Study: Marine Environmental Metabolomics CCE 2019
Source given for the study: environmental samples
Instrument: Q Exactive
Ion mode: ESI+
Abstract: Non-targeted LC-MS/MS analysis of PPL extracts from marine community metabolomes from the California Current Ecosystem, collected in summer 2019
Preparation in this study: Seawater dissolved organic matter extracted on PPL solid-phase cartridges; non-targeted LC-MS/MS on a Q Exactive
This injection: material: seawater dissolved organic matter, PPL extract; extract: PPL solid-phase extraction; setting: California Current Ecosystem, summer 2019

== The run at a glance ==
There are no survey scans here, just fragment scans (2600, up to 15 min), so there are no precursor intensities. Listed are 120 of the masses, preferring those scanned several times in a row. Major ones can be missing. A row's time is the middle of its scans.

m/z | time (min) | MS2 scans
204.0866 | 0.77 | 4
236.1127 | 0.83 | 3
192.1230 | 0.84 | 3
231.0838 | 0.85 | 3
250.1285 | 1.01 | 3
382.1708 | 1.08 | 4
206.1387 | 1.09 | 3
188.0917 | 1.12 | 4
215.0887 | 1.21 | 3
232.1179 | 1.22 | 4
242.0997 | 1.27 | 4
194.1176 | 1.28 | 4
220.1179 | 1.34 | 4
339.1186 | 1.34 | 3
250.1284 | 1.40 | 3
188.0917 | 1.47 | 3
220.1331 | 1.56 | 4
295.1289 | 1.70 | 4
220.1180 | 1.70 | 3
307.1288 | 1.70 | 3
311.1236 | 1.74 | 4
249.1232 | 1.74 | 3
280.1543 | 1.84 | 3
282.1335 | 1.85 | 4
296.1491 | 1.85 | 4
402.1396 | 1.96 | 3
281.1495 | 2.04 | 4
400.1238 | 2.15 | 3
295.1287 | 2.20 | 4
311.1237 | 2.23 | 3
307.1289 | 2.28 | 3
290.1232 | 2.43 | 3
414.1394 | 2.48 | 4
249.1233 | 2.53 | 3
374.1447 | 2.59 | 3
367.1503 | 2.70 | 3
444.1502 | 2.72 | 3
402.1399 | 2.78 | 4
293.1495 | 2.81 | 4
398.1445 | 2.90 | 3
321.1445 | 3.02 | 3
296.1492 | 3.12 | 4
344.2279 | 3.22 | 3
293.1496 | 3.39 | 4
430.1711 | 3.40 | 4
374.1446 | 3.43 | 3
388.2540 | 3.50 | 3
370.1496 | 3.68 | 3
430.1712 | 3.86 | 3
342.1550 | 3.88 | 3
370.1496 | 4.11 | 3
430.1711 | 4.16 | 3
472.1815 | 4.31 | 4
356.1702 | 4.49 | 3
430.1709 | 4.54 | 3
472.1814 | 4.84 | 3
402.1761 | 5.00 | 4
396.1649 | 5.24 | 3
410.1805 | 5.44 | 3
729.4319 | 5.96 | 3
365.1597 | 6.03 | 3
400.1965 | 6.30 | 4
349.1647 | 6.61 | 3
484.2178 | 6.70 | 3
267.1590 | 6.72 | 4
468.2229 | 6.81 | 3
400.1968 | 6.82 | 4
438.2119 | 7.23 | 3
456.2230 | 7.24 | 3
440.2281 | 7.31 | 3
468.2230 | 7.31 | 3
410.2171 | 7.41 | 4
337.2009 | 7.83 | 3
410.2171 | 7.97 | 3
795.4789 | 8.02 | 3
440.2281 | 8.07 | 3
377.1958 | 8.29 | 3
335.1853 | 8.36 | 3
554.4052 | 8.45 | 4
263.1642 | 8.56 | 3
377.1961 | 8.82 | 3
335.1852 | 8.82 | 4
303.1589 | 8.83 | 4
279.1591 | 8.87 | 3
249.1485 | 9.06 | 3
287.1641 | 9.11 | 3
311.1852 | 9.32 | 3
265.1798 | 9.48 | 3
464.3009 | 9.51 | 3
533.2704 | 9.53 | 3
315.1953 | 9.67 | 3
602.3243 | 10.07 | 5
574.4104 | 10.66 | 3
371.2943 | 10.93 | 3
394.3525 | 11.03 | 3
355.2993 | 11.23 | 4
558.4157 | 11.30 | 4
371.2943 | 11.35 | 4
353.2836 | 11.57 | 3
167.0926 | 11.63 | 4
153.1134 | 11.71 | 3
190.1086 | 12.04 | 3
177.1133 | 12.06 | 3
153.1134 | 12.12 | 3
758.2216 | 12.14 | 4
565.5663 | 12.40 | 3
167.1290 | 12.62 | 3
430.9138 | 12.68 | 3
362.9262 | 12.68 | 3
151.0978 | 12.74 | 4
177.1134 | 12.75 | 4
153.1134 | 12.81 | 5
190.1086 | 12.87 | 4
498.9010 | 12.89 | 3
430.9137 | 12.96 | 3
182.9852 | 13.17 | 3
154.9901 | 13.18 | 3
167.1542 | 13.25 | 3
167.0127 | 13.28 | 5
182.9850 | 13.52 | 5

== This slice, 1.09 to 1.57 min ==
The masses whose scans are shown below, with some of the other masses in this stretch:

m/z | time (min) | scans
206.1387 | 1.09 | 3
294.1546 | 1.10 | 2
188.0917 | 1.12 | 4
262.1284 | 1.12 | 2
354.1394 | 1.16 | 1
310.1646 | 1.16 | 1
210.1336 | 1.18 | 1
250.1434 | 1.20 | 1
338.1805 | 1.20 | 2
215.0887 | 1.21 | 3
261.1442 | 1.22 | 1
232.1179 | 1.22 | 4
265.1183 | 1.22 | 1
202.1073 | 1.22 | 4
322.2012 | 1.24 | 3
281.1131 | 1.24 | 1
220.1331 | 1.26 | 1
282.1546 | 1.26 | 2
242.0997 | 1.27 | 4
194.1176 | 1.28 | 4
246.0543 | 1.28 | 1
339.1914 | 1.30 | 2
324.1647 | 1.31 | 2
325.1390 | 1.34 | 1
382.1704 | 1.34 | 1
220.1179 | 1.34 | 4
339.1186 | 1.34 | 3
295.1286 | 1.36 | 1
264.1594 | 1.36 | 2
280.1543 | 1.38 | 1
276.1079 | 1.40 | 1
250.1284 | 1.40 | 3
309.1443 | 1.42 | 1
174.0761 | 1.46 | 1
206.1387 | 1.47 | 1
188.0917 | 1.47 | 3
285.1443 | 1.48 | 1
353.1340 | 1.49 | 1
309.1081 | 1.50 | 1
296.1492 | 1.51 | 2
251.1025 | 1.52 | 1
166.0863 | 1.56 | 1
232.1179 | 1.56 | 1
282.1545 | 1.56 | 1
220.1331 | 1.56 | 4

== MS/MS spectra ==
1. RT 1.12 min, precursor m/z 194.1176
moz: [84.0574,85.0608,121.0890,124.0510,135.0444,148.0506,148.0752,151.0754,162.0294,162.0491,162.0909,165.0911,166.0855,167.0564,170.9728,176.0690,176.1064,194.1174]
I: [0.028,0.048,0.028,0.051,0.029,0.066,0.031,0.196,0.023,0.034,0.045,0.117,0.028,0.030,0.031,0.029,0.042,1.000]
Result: The ion is C11H16NO2+. A better scan would help confirm this. Confidence 0.96.
Peaks:
194.1174 C11H16NO2+ precursor
176.1064 C11H14NO+ (H2O lost)
165.0911 C10H13O2+ (CH3N lost)
162.0909 C10H12NO+ (CH4O lost)
151.0754 C9H11O2+ (C2H5N lost)
148.0752 C9H10NO+ (C2H6O lost)
135.0444 C8H7O2+ (C3H9N lost)
121.0890 C8H11N+•

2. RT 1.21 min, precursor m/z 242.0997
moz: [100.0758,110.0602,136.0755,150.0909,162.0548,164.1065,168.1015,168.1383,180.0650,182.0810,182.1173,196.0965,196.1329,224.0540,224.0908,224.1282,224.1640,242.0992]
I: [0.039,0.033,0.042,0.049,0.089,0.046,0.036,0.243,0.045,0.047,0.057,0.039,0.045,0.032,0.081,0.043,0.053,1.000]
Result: Tentative composition C9H17NNaO5+.

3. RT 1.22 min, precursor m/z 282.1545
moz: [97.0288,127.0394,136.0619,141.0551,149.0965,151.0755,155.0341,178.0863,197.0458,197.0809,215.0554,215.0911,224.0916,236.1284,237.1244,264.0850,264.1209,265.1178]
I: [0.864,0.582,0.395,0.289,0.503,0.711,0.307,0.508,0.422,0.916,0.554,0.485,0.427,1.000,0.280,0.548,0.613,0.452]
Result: Tentative composition C11H24NO7+. A better scan would help confirm this. Confidence 0.75.
Peaks:
215.0911 C10H15O5+
197.0809 C10H13O4+
178.0863 C10H12NO2+
155.0341 C7H7O4+
151.0755 C9H11O2+
149.0965 C10H13O+
141.0551 C7H9O3+
127.0394 C6H7O3+
97.0288 C5H5O2+

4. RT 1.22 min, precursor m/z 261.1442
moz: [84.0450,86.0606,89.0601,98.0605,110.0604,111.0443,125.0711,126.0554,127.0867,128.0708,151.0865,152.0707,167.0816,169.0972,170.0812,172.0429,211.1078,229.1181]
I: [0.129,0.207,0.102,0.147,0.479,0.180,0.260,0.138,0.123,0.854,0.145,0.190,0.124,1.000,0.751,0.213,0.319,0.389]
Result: Likely formula C11H20N2O5 ([M+H]+, ion C11H21N2O5+). Confidence 0.98.
Peaks:
229.1181 C10H17N2O4+ (CH4O lost)
211.1078 C10H15N2O3+
170.0812 C8H12NO3+ (C3H9NO2 lost)
169.0972 C8H13N2O2+ (C3H8O3 lost)
167.0816 C8H11N2O2+
152.0707 C8H10NO2+
151.0865 C8H11N2O+
128.0708 C6H10NO2+
127.0867 C6H11N2O+
126.0554 C6H8NO2+
125.0711 C6H9N2O+
111.0443 C6H7O2+
110.0604 C6H8NO+
98.0605 C5H8NO+
89.0601 C4H9O2+
86.0606 C4H8NO+
84.0450 C4H6NO+

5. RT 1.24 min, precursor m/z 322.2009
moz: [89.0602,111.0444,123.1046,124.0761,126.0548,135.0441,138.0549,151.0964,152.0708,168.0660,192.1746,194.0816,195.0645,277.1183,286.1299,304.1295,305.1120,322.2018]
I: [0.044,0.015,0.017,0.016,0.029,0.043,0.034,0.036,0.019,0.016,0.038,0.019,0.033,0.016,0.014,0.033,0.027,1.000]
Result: The ion is C18H28NO4+. Confidence 0.97.
Peaks:
322.2018 C18H28NO4+ precursor
194.0816 C10H12NO3+
192.1746 C13H22N+
168.0660 C8H10NO3+
152.0708 C8H10NO2+
151.0964 C6H15O4+
138.0549 C7H8NO2+
135.0441 C8H7O2+
126.0548 C6H8NO2+
124.0761 C7H10NO+
111.0444 C6H7O2+

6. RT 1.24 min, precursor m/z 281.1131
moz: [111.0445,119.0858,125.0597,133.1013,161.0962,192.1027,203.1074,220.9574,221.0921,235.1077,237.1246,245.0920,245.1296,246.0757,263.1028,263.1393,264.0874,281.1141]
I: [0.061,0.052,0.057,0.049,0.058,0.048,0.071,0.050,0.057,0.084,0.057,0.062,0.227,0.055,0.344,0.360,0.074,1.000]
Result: The ion is C13H17N2O5+. A better scan would help confirm this. Confidence 0.97.
Peaks:
281.1141 C13H17N2O5+ precursor
264.0874 C13H14NO5+ (NH3 lost)
263.1028 C13H15N2O4+ (H2O lost)
246.0757 C13H12NO4+ (H2O + NH3 lost)
245.0920 C13H13N2O3+ (2 H2O lost)
237.1246 C12H17N2O3+ (CO2 lost)
235.1077 C12H15N2O3+ (CH2O2 lost)
221.0921 C11H13N2O3+ (C2H4O2 lost)
192.1027 C11H14NO2+ (C2H3NO3 lost)
161.0962 C11H13O+
125.0597 C7H9O2+
119.0858 C9H11+
111.0445 C6H7O2+

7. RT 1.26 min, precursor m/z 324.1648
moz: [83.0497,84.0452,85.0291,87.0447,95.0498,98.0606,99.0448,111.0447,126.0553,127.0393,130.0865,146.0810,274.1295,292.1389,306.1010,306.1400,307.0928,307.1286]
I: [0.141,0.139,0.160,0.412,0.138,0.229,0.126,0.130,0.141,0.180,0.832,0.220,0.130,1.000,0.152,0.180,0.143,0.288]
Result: Tentative composition C13H26NO8+. Confidence 0.69.
Peaks:
292.1389 C12H22NO7+ (CH4O lost)
274.1295 C12H20NO6+
146.0810 C6H12NO3+
130.0865 C6H12NO2+
127.0393 C6H7O3+
126.0553 C6H8NO2+
111.0447 C6H7O2+
99.0448 C5H7O2+
98.0606 C5H8NO+
95.0498 C6H7O+
87.0447 C4H7O2+
85.0291 C4H5O2+
84.0452 C4H6NO+
83.0497 C5H7O+

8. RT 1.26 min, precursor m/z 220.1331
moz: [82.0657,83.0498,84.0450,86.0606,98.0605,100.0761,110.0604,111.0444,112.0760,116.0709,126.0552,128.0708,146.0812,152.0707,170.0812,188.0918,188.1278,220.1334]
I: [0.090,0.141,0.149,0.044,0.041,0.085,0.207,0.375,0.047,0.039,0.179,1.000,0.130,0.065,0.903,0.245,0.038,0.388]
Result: Likely formula C13H17NO2 ([M+H]+, ion C13H18NO2+). Confidence 0.78.
Peaks:
220.1334 C13H18NO2+ precursor
152.0707 C8H10NO2+ (C5H8 lost)
128.0708 C6H10NO2+ (C7H8 lost)
126.0552 C6H8NO2+ (C7H10 lost)
112.0760 C6H10NO+
111.0444 C6H7O2+
110.0604 C6H8NO+
100.0761 C5H10NO+
98.0605 C5H8NO+
86.0606 C4H8NO+
84.0450 C4H6NO+
83.0498 C5H7O+
82.0657 C5H8N+

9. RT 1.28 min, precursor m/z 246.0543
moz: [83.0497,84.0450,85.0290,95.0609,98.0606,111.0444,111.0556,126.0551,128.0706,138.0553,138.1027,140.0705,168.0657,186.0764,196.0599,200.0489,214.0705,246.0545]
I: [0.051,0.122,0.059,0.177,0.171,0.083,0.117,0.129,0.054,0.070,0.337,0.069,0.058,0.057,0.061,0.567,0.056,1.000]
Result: Tentative composition C8H12N3O4S+. A better scan would help confirm this. Confidence 0.88.
Peaks:
246.0545 C8H12N3O4S+ precursor
200.0489 C7H10N3O2S+ (CH2O2 lost)
186.0764 C8H12NO4+ (N2S lost)
168.0657 C8H10NO3+ (H2N2OS lost)
140.0705 C7H10NO2+
138.1027 C7H12N3+
138.0553 C7H8NO2+
128.0706 C6H10NO2+
126.0551 C6H8NO2+
111.0556 C5H7N2O+
111.0444 C6H7O2+
98.0606 C5H8NO+
95.0609 C5H7N2+
85.0290 C4H5O2+
84.0450 C4H6NO+
83.0497 C5H7O+

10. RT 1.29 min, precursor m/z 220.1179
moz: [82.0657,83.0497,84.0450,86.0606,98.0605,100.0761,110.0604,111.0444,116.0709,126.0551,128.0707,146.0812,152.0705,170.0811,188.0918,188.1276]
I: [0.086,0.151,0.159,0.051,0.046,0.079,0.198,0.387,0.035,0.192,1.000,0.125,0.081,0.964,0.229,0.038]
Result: The ion is C9H18NO5+. Confidence 1.00. Class: Organooxygen compounds.
Peaks:
188.0918 C8H14NO4+ (CH4O lost)
170.0811 C8H12NO3+
152.0705 C8H10NO2+
146.0812 C6H12NO3+ (C3H6O2 lost)
128.0707 C6H10NO2+ (C3H8O3 lost)
126.0551 C6H8NO2+
111.0444 C6H7O2+
110.0604 C6H8NO+
100.0761 C5H10NO+
98.0605 C5H8NO+
86.0606 C4H8NO+
84.0450 C4H6NO+
83.0497 C5H7O+
82.0657 C5H8N+

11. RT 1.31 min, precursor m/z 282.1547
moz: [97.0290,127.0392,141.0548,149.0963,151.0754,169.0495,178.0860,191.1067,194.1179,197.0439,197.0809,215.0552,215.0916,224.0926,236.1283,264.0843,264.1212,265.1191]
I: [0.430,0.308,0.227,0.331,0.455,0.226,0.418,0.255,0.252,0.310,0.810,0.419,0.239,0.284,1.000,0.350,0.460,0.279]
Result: Tentative composition C11H24NO7+. A better scan would help confirm this. Confidence 0.75.
Peaks:
215.0916 C10H15O5+
197.0809 C10H13O4+
178.0860 C10H12NO2+
169.0495 C8H9O4+
151.0754 C9H11O2+
149.0963 C10H13O+
141.0548 C7H9O3+
127.0392 C6H7O3+
97.0290 C5H5O2+

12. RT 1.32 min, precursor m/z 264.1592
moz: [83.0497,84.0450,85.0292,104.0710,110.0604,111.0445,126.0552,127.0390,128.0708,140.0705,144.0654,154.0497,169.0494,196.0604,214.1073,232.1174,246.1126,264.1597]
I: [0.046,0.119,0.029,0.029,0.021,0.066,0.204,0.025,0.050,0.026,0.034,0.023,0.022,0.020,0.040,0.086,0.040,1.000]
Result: The ion is C15H22NO3+. Confidence 0.97.
Peaks:
264.1597 C15H22NO3+ precursor
154.0497 C7H8NO3+
144.0654 C6H10NO3+
140.0705 C7H10NO2+
128.0708 C6H10NO2+
127.0390 C6H7O3+
126.0552 C6H8NO2+
111.0445 C6H7O2+
110.0604 C6H8NO+
104.0710 C4H10NO2+
85.0292 C4H5O2+
84.0450 C4H6NO+
83.0497 C5H7O+

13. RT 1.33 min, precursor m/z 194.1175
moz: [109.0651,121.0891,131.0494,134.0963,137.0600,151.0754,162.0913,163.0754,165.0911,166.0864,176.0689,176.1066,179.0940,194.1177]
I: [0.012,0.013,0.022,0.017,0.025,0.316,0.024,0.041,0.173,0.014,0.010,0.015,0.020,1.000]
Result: The ion is C11H16NO2+. Confidence 1.00. Class: Tetrahydroisoquinolines.
Peaks:
194.1177 C11H16NO2+ precursor
176.1066 C11H14NO+ (H2O lost)
166.0864 C9H12NO2+ (C2H4 lost)
165.0911 C10H13O2+ (CH3N lost)
163.0754 C10H11O2+ (CH5N lost)
162.0913 C10H12NO+ (CH4O lost)
151.0754 C9H11O2+ (C2H5N lost)
137.0600 C8H9O2+ (C3H7N lost)
134.0963 C9H12N+ (C2H4O2 lost)
131.0494 C9H7O+

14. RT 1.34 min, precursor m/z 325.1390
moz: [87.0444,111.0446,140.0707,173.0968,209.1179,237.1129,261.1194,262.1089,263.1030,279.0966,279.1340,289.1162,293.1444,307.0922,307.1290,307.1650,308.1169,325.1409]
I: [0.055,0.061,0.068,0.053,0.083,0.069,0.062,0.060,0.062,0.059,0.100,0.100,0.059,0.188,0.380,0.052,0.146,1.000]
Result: Likely formula C15H20N2O6 ([M+H]+, ion C15H21N2O6+). Confidence 0.81.
Peaks:
325.1409 C15H21N2O6+ precursor
307.1290 C15H19N2O5+ (H2O lost)
279.1340 C14H19N2O4+ (CH2O2 lost)
263.1030 C13H15N2O4+ (C2H6O2 lost)
262.1089 C14H16NO4+ (CH5NO2 lost)
237.1129 C13H17O4+ (C2H4N2O2 lost)
209.1179 C12H17O3+
173.0968 C12H13O+
140.0707 C7H10NO2+
111.0446 C6H7O2+
87.0444 C4H7O2+

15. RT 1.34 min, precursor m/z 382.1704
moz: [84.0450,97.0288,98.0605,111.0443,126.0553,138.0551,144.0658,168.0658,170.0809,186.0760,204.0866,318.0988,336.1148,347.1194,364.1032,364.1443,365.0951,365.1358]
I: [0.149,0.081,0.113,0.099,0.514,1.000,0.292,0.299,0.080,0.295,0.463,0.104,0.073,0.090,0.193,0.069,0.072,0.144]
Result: Likely formula C15H27NO10 ([M+H]+, ion C15H28NO10+). Confidence 0.95. Class: Organooxygen compounds.
Peaks:
204.0866 C8H14NO5+
186.0760 C8H12NO4+
170.0809 C8H12NO3+
168.0658 C8H10NO3+
144.0658 C6H10NO3+
138.0551 C7H8NO2+
126.0553 C6H8NO2+
111.0443 C6H7O2+
98.0605 C5H8NO+
97.0288 C5H5O2+
84.0450 C4H6NO+

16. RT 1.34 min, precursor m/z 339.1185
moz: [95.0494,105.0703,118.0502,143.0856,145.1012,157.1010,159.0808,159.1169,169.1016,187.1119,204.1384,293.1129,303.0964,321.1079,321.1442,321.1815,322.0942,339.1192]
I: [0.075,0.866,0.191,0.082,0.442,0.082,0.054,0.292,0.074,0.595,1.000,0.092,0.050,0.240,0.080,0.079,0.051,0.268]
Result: Likely formula C15H18N2O7 ([M+H]+, ion C15H19N2O7+). Confidence 0.83.
Peaks:
339.1192 C15H19N2O7+ precursor
321.1079 C15H17N2O6+ (H2O lost)
293.1129 C14H17N2O5+ (CH2O2 lost)
204.1384 C13H18NO+
187.1119 C13H15O+
169.1016 C13H13+
159.1169 C12H15+
159.0808 C11H11O+
157.1010 C12H13+
143.0856 C11H11+
118.0502 C4H8NO3+
105.0703 C8H9+
95.0494 C6H7O+

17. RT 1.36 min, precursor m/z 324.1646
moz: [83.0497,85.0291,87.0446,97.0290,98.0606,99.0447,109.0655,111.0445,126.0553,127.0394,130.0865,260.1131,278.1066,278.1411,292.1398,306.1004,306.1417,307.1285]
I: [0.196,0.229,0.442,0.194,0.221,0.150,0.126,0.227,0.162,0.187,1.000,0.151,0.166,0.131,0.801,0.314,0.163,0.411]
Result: Tentative composition C13H26NO8+. Confidence 0.69.
Peaks:
292.1398 C12H22NO7+ (CH4O lost)
260.1131 C11H18NO6+
130.0865 C6H12NO2+
127.0394 C6H7O3+
126.0553 C6H8NO2+
111.0445 C6H7O2+
109.0655 C7H9O+
99.0447 C5H7O2+
98.0606 C5H8NO+
97.0290 C5H5O2+
87.0446 C4H7O2+
85.0291 C4H5O2+
83.0497 C5H7O+

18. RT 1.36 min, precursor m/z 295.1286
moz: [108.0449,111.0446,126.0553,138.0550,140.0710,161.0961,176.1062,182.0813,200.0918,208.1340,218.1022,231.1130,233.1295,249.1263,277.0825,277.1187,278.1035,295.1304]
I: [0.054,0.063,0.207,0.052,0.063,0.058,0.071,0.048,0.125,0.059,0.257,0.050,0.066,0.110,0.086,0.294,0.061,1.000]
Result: The ion is C14H19N2O5+. Confidence 1.00.
Peaks:
295.1304 C14H19N2O5+ precursor
278.1035 C14H16NO5+ (NH3 lost)
277.1187 C14H17N2O4+ (H2O lost)
233.1295 C13H17N2O2+ (CH2O3 lost)
231.1130 C13H15N2O2+ (CH2O2 + H2O lost)
218.1022 C9H16NO5+ (C5H3N lost)
208.1340 C12H18NO2+ (C2HNO3 lost)
200.0918 C9H14NO4+ (C5H5NO lost)
182.0813 C9H12NO3+
161.0961 C11H13O+
140.0710 C7H10NO2+
138.0550 C7H8NO2+
126.0553 C6H8NO2+
111.0446 C6H7O2+
108.0449 C6H6NO+

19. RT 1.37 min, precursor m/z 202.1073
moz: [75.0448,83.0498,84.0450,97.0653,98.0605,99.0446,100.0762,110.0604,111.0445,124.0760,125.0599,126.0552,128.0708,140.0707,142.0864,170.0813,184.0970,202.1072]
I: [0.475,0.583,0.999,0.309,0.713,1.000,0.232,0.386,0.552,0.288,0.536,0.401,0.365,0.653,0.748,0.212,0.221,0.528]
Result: The ion is C9H16NO4+. Confidence 1.00.
Peaks:
202.1072 C9H16NO4+ precursor
184.0970 C9H14NO3+ (H2O lost)
170.0813 C8H12NO3+ (CH4O lost)
142.0864 C7H12NO2+ (C2H4O2 lost)
140.0707 C7H10NO2+ (C2H6O2 lost)
128.0708 C6H10NO2+ (C3H6O2 lost)
126.0552 C6H8NO2+ (C3H8O2 lost)
125.0599 C7H9O2+ (C2H7NO2 lost)
124.0760 C7H10NO+ (C2H6O3 lost)
111.0445 C6H7O2+ (C3H9NO2 lost)
110.0604 C6H8NO+ (C3H8O3 lost)
100.0762 C5H10NO+
99.0446 C5H7O2+
98.0605 C5H8NO+
97.0653 C6H9O+
84.0450 C4H6NO+
83.0498 C5H7O+
75.0448 C3H7O2+

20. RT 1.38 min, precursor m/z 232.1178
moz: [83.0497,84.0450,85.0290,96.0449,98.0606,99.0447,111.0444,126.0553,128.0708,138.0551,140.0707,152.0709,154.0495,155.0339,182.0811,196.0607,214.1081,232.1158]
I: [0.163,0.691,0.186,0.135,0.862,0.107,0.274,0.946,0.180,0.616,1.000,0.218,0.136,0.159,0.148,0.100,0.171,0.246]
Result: The ion is C10H18NO5+. Confidence 1.00.
Peaks:
232.1158 C10H18NO5+ precursor
214.1081 C10H16NO4+ (H2O lost)
182.0811 C9H12NO3+
155.0339 C7H7O4+
154.0495 C7H8NO3+
152.0709 C8H10NO2+
140.0707 C7H10NO2+ (C3H8O3 lost)
138.0551 C7H8NO2+
128.0708 C6H10NO2+
126.0553 C6H8NO2+
111.0444 C6H7O2+
99.0447 C5H7O2+
98.0606 C5H8NO+
96.0449 C5H6NO+
85.0290 C4H5O2+
84.0450 C4H6NO+
83.0497 C5H7O+

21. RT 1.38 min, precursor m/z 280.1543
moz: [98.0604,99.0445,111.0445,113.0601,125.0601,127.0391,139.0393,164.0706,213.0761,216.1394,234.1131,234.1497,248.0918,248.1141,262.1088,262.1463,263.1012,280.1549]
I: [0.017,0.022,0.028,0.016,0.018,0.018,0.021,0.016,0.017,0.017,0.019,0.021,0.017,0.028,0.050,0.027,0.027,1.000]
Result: Tentative composition C15H22NO4+. Confidence 0.89.
Peaks:
280.1549 C15H22NO4+ precursor
234.1497 C14H20NO2+ (CH2O2 lost)
234.1131 C13H16NO3+ (C2H6O lost)
216.1394 C14H18NO+ (CH2O2 + H2O lost)
164.0706 C9H10NO2+
139.0393 C7H7O3+
127.0391 C6H7O3+
125.0601 C7H9O2+
113.0601 C6H9O2+
111.0445 C6H7O2+
99.0445 C5H7O2+
98.0604 C5H8NO+

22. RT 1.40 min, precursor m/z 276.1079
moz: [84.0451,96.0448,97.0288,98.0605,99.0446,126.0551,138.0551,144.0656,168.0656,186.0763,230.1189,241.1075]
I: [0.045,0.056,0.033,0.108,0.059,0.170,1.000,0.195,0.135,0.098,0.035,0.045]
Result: The ion is C11H18NO7+. Confidence 1.00. Class: Organooxygen compounds.
Peaks:
186.0763 C8H12NO4+ (C3H6O3 lost)
168.0656 C8H10NO3+
144.0656 C6H10NO3+
138.0551 C7H8NO2+
126.0551 C6H8NO2+
99.0446 C5H7O2+
98.0605 C5H8NO+
96.0448 C5H6NO+
84.0451 C4H6NO+

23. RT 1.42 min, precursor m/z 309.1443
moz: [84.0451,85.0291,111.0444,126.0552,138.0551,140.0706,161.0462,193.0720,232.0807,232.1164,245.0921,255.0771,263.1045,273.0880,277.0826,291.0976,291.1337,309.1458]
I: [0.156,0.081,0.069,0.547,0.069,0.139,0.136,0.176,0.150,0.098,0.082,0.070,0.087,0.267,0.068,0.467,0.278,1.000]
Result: The ion is C15H21N2O5+. A better scan would help confirm this.

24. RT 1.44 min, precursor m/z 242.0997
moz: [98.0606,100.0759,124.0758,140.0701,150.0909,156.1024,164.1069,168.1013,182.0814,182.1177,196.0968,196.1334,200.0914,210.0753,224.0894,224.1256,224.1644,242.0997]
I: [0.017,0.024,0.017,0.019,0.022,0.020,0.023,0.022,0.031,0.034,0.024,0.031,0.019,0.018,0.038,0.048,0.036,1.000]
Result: Tentative composition C9H17NNaO5+. This ion alone may not settle the call. Confidence 0.85.
Peaks:
242.0997 C9H17NNaO5+ precursor
224.0894 C9H15NNaO4+ (H2O lost)
200.0914 C9H14NO4+
182.0814 C9H12NO3+
168.1013 C9H14NO2+
156.1024 C8H14NO2+ (CH3NaO3 lost)
150.0909 C9H12NO+
140.0701 C7H10NO2+
124.0758 C7H10NO+
100.0759 C5H10NO+
98.0606 C5H8NO+

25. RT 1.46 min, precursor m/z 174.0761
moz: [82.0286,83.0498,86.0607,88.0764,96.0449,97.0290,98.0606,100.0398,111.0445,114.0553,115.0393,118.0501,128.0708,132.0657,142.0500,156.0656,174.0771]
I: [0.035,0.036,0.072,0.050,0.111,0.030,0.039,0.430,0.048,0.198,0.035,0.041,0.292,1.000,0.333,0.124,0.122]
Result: Likely formula C7H11NO4 ([M+H]+, ion C7H12NO4+). Confidence 0.91.
Peaks:
174.0771 C7H12NO4+ precursor
156.0656 C7H10NO3+ (H2O lost)
142.0500 C6H8NO3+ (CH4O lost)
132.0657 C5H10NO3+ (C2H2O lost)
128.0708 C6H10NO2+ (CH2O2 lost)
118.0501 C4H8NO3+ (C3H4O lost)
114.0553 C5H8NO2+ (C2H4O2 lost)
111.0445 C6H7O2+ (CH5NO2 lost)
100.0398 C4H6NO2+ (C3H6O2 lost)
96.0449 C5H6NO+ (C2H6O3 lost)
88.0764 C4H10NO+ (C3H2O3 lost)
86.0607 C4H8NO+ (C3H4O3 lost)

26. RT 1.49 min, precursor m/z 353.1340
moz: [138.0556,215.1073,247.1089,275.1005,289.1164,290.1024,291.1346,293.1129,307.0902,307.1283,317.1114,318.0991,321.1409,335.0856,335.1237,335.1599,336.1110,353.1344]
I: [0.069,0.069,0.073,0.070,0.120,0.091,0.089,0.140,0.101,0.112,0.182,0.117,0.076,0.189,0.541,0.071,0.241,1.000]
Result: Tentative composition C16H21N2O7+. Confidence 0.57.
Peaks:
353.1344 C16H21N2O7+ precursor
335.1237 C16H19N2O6+ (H2O lost)
293.1129 C14H17N2O5+ (C2H4O2 lost)
291.1346 C15H19N2O4+ (CH2O3 lost)
290.1024 C15H16NO5+ (CH5NO2 lost)
289.1164 C12H19NO7+•
275.1005 C11H17NO7+•
247.1089 C13H15N2O3+
215.1073 C14H15O2+
138.0556 C7H8NO2+

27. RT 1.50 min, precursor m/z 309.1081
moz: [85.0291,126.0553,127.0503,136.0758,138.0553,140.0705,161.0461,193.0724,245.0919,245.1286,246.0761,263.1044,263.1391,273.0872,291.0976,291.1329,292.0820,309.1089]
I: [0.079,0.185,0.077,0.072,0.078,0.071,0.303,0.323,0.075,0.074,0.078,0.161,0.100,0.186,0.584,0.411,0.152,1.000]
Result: Likely formula C14H16N2O6 ([M+H]+, ion C14H17N2O6+). Confidence 0.81.
Possible structures for C14H16N2O6 [M+H]+ (probability):
Indicaxanthin, O=C([O-])C1=CC(=CC=[N+]2CCCC2C(=O)O)CC(C(=O)O)N1 0.10
none of these 0.90
Peaks:
309.1089 C14H17N2O6+ precursor
292.0820 C14H14NO6+ (NH3 lost)
291.0976 C14H15N2O5+ (H2O lost)
273.0872 C14H13N2O4+ (2 H2O lost)
246.0761 C13H12NO4+ (CH5NO2 lost)
245.0919 C13H13N2O3+ (CH2O2 + H2O lost)
140.0705 C7H10NO2+
138.0553 C7H8NO2+
136.0758 C8H10NO+
127.0503 C5H7N2O2+
126.0553 C6H8NO2+
85.0291 C4H5O2+

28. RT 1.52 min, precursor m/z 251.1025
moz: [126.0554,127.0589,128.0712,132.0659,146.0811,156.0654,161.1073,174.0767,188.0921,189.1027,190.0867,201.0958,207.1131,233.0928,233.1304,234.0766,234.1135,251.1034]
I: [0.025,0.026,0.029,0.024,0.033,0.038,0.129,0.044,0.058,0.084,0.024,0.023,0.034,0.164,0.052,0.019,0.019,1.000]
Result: The ion is C12H15N2O4+. Confidence 0.99.
Peaks:
251.1034 C12H15N2O4+ precursor
234.0766 C12H12NO4+ (NH3 lost)
233.0928 C12H13N2O3+ (H2O lost)
207.1131 C11H15N2O2+ (CO2 lost)
190.0867 C11H12NO2+ (CH3NO2 lost)
189.1027 C11H13N2O+ (CH2O3 lost)
174.0767 C7H12NO4+ (C5H3N lost)
161.1073 C10H13N2+ (C2H2O4 lost)
156.0654 C7H10NO3+ (C5H5NO lost)
146.0811 C6H12NO3+
132.0659 C5H10NO3+
128.0712 C6H10NO2+
126.0554 C6H8NO2+

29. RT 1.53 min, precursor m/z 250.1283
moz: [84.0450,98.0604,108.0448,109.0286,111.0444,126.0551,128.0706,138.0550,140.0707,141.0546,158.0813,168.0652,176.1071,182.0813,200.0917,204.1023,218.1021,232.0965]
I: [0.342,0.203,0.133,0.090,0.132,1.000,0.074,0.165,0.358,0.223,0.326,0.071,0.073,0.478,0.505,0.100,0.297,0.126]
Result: Likely formula C10H19NO6 ([M+H]+, ion C10H20NO6+). Confidence 1.00. Class: Organooxygen compounds.
Peaks:
218.1021 C9H16NO5+ (CH4O lost)
200.0917 C9H14NO4+
182.0813 C9H12NO3+
168.0652 C8H10NO3+
158.0813 C7H12NO3+ (C3H8O3 lost)
141.0546 C7H9O3+
140.0707 C7H10NO2+
138.0550 C7H8NO2+
128.0706 C6H10NO2+
126.0551 C6H8NO2+
111.0444 C6H7O2+
109.0286 C6H5O2+
108.0448 C6H6NO+
98.0604 C5H8NO+
84.0450 C4H6NO+

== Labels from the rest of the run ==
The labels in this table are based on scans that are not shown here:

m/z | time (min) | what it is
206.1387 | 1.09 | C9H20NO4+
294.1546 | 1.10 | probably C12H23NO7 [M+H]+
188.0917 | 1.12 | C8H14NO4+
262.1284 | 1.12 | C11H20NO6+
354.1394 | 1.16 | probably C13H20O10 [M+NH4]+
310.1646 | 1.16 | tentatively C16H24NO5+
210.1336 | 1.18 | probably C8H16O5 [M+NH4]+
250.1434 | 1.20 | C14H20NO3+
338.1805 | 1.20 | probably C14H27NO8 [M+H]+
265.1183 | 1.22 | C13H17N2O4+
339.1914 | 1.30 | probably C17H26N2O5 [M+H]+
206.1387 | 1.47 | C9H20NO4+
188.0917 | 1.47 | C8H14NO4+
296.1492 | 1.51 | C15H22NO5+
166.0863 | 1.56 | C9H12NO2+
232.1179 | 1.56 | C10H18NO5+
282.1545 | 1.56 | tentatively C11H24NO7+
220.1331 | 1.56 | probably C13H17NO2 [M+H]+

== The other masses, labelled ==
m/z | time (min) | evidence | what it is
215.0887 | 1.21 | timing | probably [M+Na]+ of the molecule that gives 210.1336 (C8H16O5)
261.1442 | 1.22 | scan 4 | probably C11H20N2O5 [M+H]+
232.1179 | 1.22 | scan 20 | C10H18NO5+
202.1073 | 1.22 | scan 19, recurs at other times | C9H16NO4+ (perhaps background, or a peak's tail)
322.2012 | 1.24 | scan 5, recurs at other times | C18H28NO4+ (perhaps background, or a peak's tail)
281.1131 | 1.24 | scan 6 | probably C13H17N2O5+
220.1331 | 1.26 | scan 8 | probably C13H17NO2 [M+H]+
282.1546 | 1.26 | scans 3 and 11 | tentatively C11H24NO7+
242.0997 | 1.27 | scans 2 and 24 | tentatively C9H17NNaO5+
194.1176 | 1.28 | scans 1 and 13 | probably C11H16NO2+
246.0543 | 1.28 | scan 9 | tentatively C8H12N3O4S+
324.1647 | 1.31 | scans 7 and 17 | tentatively C13H26NO8+
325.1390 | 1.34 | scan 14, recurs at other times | probably C15H20N2O6 [M+H]+ (perhaps background, or a peak's tail)
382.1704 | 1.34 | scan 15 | probably C15H27NO10 [M+H]+
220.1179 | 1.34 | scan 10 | C9H18NO5+
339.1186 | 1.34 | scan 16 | probably C15H18N2O7 [M+H]+
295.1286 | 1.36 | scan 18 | C14H19N2O5+
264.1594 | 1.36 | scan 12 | C15H22NO3+
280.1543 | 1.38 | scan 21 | tentatively C15H22NO4+
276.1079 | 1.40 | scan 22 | C11H18NO7+
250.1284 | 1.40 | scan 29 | probably C10H19NO6 [M+H]+
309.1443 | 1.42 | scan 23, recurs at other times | probably C15H21N2O5+ (perhaps background, or a peak's tail)
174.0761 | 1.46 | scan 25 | probably C7H11NO4 [M+H]+
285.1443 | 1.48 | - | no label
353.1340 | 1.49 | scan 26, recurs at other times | tentatively C16H21N2O7+ (perhaps background, or a peak's tail)
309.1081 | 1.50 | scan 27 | probably C14H16N2O6 [M+H]+
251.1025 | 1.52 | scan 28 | C12H15N2O4+

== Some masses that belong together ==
- At 1.18 min, 2 masses probably come from one molecule, C8H16O5: 210.1336 [M+NH4]+ and 215.0887 [M+Na]+.